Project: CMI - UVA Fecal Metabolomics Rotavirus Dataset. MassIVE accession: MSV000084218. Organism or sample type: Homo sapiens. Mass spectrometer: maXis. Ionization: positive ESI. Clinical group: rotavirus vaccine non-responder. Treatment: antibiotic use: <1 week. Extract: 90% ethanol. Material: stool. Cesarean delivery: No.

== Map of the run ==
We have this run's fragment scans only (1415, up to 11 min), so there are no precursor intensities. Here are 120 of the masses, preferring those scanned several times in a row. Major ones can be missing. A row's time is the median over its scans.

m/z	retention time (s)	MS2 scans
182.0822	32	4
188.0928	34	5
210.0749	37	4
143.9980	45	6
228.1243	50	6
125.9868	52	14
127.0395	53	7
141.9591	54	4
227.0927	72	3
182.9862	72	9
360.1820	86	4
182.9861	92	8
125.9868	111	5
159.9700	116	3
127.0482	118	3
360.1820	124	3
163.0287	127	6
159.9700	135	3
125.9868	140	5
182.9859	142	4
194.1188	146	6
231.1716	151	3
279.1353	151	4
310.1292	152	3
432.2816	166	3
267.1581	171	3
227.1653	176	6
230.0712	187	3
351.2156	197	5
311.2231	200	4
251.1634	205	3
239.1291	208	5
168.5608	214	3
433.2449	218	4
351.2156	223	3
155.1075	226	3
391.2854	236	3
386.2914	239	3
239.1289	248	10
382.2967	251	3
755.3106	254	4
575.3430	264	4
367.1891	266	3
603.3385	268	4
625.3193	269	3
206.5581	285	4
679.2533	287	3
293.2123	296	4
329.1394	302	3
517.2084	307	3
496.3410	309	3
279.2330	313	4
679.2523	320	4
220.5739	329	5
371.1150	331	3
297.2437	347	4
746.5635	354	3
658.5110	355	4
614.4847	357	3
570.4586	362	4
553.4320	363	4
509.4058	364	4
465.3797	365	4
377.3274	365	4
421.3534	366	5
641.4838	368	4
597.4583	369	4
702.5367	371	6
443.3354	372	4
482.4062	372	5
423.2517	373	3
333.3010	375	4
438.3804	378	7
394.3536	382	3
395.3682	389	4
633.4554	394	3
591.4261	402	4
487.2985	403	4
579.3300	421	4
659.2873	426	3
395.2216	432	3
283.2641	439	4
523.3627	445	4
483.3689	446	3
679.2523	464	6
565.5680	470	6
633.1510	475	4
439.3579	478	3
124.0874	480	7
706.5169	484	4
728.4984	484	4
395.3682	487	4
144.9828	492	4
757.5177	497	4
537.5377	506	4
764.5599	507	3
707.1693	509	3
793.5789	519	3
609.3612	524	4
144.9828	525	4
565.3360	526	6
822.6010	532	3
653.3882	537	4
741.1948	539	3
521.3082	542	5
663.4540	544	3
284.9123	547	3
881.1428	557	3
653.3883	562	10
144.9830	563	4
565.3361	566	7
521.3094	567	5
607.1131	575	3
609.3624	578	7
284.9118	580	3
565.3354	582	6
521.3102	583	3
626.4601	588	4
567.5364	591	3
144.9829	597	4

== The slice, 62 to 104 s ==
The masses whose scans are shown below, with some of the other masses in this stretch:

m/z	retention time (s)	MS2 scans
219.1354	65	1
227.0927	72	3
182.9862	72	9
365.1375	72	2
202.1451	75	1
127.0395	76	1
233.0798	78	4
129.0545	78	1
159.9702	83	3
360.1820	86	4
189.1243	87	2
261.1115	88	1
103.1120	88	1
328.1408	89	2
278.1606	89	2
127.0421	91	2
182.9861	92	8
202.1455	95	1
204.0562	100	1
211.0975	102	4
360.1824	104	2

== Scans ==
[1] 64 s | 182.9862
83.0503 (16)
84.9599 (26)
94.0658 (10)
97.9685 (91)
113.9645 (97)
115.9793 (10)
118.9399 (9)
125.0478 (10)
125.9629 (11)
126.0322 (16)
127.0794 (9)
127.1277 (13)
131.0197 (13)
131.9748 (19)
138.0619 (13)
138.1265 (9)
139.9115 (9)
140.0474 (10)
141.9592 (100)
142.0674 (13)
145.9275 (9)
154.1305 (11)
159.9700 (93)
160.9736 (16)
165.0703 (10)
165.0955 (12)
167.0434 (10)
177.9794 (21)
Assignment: Reads as inorganic or metal-containing ion.

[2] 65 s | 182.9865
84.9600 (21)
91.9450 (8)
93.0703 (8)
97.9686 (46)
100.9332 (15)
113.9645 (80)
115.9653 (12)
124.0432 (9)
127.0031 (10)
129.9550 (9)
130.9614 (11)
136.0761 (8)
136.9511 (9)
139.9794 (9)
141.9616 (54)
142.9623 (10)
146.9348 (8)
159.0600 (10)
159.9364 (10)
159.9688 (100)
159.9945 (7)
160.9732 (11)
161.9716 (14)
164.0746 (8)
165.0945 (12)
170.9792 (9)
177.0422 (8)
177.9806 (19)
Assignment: Reads as inorganic or metal-containing ion. A better scan would help confirm this.

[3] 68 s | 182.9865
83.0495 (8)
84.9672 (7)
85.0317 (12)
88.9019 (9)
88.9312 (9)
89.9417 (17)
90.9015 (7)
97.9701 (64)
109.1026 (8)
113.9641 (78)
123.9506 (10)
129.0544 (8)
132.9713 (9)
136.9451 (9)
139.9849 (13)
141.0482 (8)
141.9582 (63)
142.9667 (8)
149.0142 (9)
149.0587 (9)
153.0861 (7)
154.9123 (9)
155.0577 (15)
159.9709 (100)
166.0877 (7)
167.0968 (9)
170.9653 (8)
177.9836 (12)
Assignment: Reads as inorganic or metal-containing ion. A better scan would help confirm this.

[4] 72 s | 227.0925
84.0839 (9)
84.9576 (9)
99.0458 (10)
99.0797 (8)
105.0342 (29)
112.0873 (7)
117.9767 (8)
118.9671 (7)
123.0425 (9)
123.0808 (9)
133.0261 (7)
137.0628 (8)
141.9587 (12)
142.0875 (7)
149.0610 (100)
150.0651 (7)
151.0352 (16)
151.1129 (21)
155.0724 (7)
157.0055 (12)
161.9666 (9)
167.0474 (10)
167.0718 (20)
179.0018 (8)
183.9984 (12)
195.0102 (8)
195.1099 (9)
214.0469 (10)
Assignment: C11H15O5+; most likely C11H14O5 as [M+H]+. No structure assigned.
Fragment ions: 167.0718 C9H11O3+ (loss of C2H4O2) | 149.0610 C9H9O2+ (loss of C2H6O3) | 123.0808 C8H11O+ (loss of C3H4O4) | 105.0342 C7H5O+ (loss of C4H10O4) | 99.0797 C6H11O+ (loss of C5H4O4)
Structure candidates for C11H14O5 [M+H]+, most likely first: epoxyserinone B, COC1=CC(=O)C2(C)OC23CC(C)OC13O (0.14) | methyl 2-hydroxy-2-[2-(methoxymethoxy)phenyl]acetate, COCOc1ccccc1C(O)C(=O)OC (0.04) | CC(=O)OC1C=CC(=O)C2OC(C)(C)OC12 (0.03) | none of these (0.79)

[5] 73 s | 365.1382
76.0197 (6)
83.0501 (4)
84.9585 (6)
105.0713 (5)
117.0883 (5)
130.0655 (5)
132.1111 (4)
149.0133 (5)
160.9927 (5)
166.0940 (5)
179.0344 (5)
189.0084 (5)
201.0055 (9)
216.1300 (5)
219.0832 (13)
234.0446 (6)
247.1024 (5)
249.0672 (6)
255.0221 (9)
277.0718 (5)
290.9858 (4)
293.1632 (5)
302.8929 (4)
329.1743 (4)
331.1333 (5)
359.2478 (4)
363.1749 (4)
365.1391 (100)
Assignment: Ion formula probably C20H22NaO5+. This ion alone may not settle the call.

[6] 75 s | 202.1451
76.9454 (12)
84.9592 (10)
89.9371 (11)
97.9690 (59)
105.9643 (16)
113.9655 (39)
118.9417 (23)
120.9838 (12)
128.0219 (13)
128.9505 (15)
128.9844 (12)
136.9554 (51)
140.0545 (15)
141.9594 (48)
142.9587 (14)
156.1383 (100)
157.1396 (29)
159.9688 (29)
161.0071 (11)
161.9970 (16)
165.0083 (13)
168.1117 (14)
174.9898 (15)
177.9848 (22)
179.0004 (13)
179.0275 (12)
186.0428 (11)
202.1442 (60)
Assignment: Ion formula probably C10H20NO3+. Much of the strong signal is not assigned to this ion.

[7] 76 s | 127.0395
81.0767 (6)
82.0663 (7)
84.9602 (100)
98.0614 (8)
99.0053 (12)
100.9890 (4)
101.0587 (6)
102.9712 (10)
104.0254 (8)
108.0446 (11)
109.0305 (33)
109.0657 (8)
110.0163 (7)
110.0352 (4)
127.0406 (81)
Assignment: Ion formula probably C6H7O3+. A better scan would help confirm this. Much of the strong signal is not assigned to this ion.

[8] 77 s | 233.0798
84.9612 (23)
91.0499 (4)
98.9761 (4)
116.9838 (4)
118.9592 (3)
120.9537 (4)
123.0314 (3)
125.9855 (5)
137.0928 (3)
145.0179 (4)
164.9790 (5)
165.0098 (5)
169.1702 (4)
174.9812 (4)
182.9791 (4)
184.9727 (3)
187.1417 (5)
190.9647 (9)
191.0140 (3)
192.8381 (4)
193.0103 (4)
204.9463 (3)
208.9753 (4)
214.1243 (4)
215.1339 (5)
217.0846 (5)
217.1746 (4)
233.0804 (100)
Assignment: Ion formula probably C11H14NaO4+. This ion alone may not settle the call.

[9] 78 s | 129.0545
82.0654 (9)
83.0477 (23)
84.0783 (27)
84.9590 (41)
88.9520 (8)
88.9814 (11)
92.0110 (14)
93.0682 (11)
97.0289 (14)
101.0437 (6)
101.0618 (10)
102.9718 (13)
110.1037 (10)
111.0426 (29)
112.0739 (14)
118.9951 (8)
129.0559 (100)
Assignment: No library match. No confident formula. Mass differences fit CH4O to 97.0289, CH2O2 to 83.0477.

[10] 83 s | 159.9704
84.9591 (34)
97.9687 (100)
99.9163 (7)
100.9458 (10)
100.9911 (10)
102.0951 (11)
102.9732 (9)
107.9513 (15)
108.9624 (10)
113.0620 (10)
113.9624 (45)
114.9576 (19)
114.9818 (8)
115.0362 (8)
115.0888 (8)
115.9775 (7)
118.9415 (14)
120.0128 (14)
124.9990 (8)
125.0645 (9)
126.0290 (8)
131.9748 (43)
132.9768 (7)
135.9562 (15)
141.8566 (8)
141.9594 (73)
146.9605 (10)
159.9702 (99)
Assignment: Ion formula probably C4H2NO4S+.
Fragment ions: 159.9702 C4H2NO4S+ (precursor) | 141.9594 C4NO3S+ (loss of H2O) | 131.9748 C3H2NO3S+ (loss of CO) | 97.9687 C3NOS+ (loss of CH2O3)

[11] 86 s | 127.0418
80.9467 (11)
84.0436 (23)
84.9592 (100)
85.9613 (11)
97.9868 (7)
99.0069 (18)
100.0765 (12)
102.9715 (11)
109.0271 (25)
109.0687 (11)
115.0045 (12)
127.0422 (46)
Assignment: Reads as inorganic or metal-containing ion. A better scan would help confirm this.

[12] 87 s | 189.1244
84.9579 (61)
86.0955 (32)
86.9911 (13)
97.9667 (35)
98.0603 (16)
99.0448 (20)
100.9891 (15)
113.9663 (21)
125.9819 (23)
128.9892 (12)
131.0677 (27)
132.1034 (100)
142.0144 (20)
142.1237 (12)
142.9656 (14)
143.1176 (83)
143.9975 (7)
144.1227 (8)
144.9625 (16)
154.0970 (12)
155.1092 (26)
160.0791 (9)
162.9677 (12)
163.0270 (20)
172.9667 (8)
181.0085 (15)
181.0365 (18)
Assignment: [M+H]+ of C8H16N2O3; a weak lead is Gly-Leu, CC(C)CC(NC(=O)CN)C(=O)O or something close to it. Much of the strong signal is not assigned to this ion.

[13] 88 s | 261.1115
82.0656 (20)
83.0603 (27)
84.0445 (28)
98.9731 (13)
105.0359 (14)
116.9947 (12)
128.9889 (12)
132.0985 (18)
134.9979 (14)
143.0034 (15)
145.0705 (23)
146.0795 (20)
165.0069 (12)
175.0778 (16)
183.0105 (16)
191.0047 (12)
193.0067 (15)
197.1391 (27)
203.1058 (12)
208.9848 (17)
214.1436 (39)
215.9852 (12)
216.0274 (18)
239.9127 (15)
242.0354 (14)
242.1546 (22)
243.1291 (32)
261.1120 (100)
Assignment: Ion formula probably C13H18NaO4+. This ion alone may not settle the call. Much of the strong signal is not assigned to this ion.

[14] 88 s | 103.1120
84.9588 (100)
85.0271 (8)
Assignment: Composition C6H15O+; not identified further. A better scan would help confirm this. Much of the strong signal is not assigned to this ion.

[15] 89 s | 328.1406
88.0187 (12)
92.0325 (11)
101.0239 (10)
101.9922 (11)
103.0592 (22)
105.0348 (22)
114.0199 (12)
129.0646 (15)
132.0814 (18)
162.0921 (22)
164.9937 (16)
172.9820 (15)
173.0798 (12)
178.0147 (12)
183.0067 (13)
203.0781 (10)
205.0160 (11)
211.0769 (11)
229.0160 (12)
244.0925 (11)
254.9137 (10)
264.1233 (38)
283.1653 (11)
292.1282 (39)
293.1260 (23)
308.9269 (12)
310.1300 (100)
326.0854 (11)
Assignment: C15H22NO7+; most likely C15H21NO7 as [M+H]+. No structure assigned. A better scan would help confirm this.
Fragment ions: 310.1300 C15H20NO6+ (loss of H2O) | 293.1260 C15H19NO5+• | 264.1233 C14H18NO4+ (loss of CH2O2 + H2O) | 211.0769 C14H11O2+ | 162.0921 C10H12NO+ (loss of C5H10O6) | 132.0814 C9H10N+ (loss of C6H12O7) | 114.0199 C4H4NO3+ | 105.0348 C7H5O+ | 101.0239 C4H5O3+

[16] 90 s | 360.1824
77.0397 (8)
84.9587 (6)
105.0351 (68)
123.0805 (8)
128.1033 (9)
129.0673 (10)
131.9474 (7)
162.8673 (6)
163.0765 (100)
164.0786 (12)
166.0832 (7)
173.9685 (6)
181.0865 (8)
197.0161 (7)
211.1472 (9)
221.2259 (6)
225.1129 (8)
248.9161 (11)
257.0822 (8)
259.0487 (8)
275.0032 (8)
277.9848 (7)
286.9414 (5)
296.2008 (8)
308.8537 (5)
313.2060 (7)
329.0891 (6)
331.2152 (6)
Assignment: Composition C20H26NO5+; not identified further. Much of the strong signal is not assigned to this ion.

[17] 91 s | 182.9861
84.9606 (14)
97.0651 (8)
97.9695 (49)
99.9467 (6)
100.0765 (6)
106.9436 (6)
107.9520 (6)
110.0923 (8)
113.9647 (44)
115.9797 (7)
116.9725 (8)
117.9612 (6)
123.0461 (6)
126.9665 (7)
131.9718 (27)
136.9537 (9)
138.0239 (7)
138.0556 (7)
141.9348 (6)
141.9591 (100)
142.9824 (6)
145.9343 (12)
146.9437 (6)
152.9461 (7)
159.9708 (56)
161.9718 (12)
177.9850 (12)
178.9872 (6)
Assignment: Reads as inorganic or metal-containing ion.

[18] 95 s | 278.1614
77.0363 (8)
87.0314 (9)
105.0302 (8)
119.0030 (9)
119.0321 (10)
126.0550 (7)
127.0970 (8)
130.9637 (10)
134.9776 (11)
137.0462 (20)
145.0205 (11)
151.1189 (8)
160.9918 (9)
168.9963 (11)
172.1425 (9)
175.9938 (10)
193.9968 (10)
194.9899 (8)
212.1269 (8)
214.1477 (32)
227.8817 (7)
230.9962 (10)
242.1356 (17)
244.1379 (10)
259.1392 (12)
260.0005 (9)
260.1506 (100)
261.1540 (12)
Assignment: Composition C12H24NO6+; not identified further. A better scan would help confirm this.

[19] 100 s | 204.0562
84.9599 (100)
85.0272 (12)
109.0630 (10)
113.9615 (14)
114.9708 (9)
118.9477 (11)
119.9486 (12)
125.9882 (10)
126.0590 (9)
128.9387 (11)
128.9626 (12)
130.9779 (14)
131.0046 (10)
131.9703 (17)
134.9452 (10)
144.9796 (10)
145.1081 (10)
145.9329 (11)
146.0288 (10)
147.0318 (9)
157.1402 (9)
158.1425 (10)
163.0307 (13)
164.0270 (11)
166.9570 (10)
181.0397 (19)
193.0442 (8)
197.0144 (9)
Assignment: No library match. No confident formula.

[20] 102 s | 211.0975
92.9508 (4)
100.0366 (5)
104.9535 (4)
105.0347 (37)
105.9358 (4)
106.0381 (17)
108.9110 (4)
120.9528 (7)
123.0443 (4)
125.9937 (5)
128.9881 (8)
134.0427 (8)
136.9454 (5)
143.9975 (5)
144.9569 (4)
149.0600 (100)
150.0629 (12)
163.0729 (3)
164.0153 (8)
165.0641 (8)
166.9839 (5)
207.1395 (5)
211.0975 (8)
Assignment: [M+H]+ of C11H14O4; best candidate, uncertain: 2-(2-Hydroxyethoxy)ethyl benzoate, O=C(OCCOCCO)c1ccccc1. Class: Benzene and substituted derivatives. A better scan would help confirm this.
Fragment ions: 211.0975 C11H15O4+ (precursor) | 149.0600 C9H9O2+ (loss of C2H6O2) | 123.0443 C7H7O2+ (loss of C4H8O2) | 105.0347 C7H5O+ (loss of C4H10O3)
Structure candidates for C11H14O4 [M+H]+, most likely first: 2-(2-Hydroxyethoxy)ethyl benzoate, O=C(OCCOCCO)c1ccccc1 (0.66) | none of these (0.34)

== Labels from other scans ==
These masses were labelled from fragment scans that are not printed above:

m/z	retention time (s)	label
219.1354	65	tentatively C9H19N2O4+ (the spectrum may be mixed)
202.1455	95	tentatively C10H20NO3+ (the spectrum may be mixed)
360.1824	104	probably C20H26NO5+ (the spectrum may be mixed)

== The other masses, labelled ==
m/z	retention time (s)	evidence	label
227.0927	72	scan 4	probably C11H14O5 [M+H]+
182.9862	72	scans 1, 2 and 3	probably an inorganic or metal-containing ion
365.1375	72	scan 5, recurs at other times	tentatively C20H22NaO5+ (perhaps background, or a peak's tail)
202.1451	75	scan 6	tentatively C10H20NO3+ (the spectrum may be mixed)
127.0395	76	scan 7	tentatively C6H7O3+ (the spectrum may be mixed)
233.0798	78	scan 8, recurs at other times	tentatively C11H14NaO4+ (perhaps background, or a peak's tail)
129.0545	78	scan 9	unknown
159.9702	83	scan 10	tentatively C4H2NO4S+
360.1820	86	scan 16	probably C20H26NO5+ (the spectrum may be mixed)
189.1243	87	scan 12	tentatively Gly-Leu or an isomer, C8H16N2O3 [M+H]+ (the spectrum may be mixed)
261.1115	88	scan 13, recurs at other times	tentatively C13H18NaO4+ (the spectrum may be mixed) (perhaps background, or a peak's tail)
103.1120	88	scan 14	probably C6H15O+ (the spectrum may be mixed)
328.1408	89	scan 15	probably C15H21NO7 [M+H]+
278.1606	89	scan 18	probably C12H24NO6+
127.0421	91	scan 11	probably an inorganic or metal-containing ion
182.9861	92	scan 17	probably an inorganic or metal-containing ion
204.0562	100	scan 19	unknown
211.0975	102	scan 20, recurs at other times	tentatively 2-(2-Hydroxyethoxy)ethyl benzoate, C11H14O4 [M+H]+, usually a lab contaminant (perhaps background, or a peak's tail)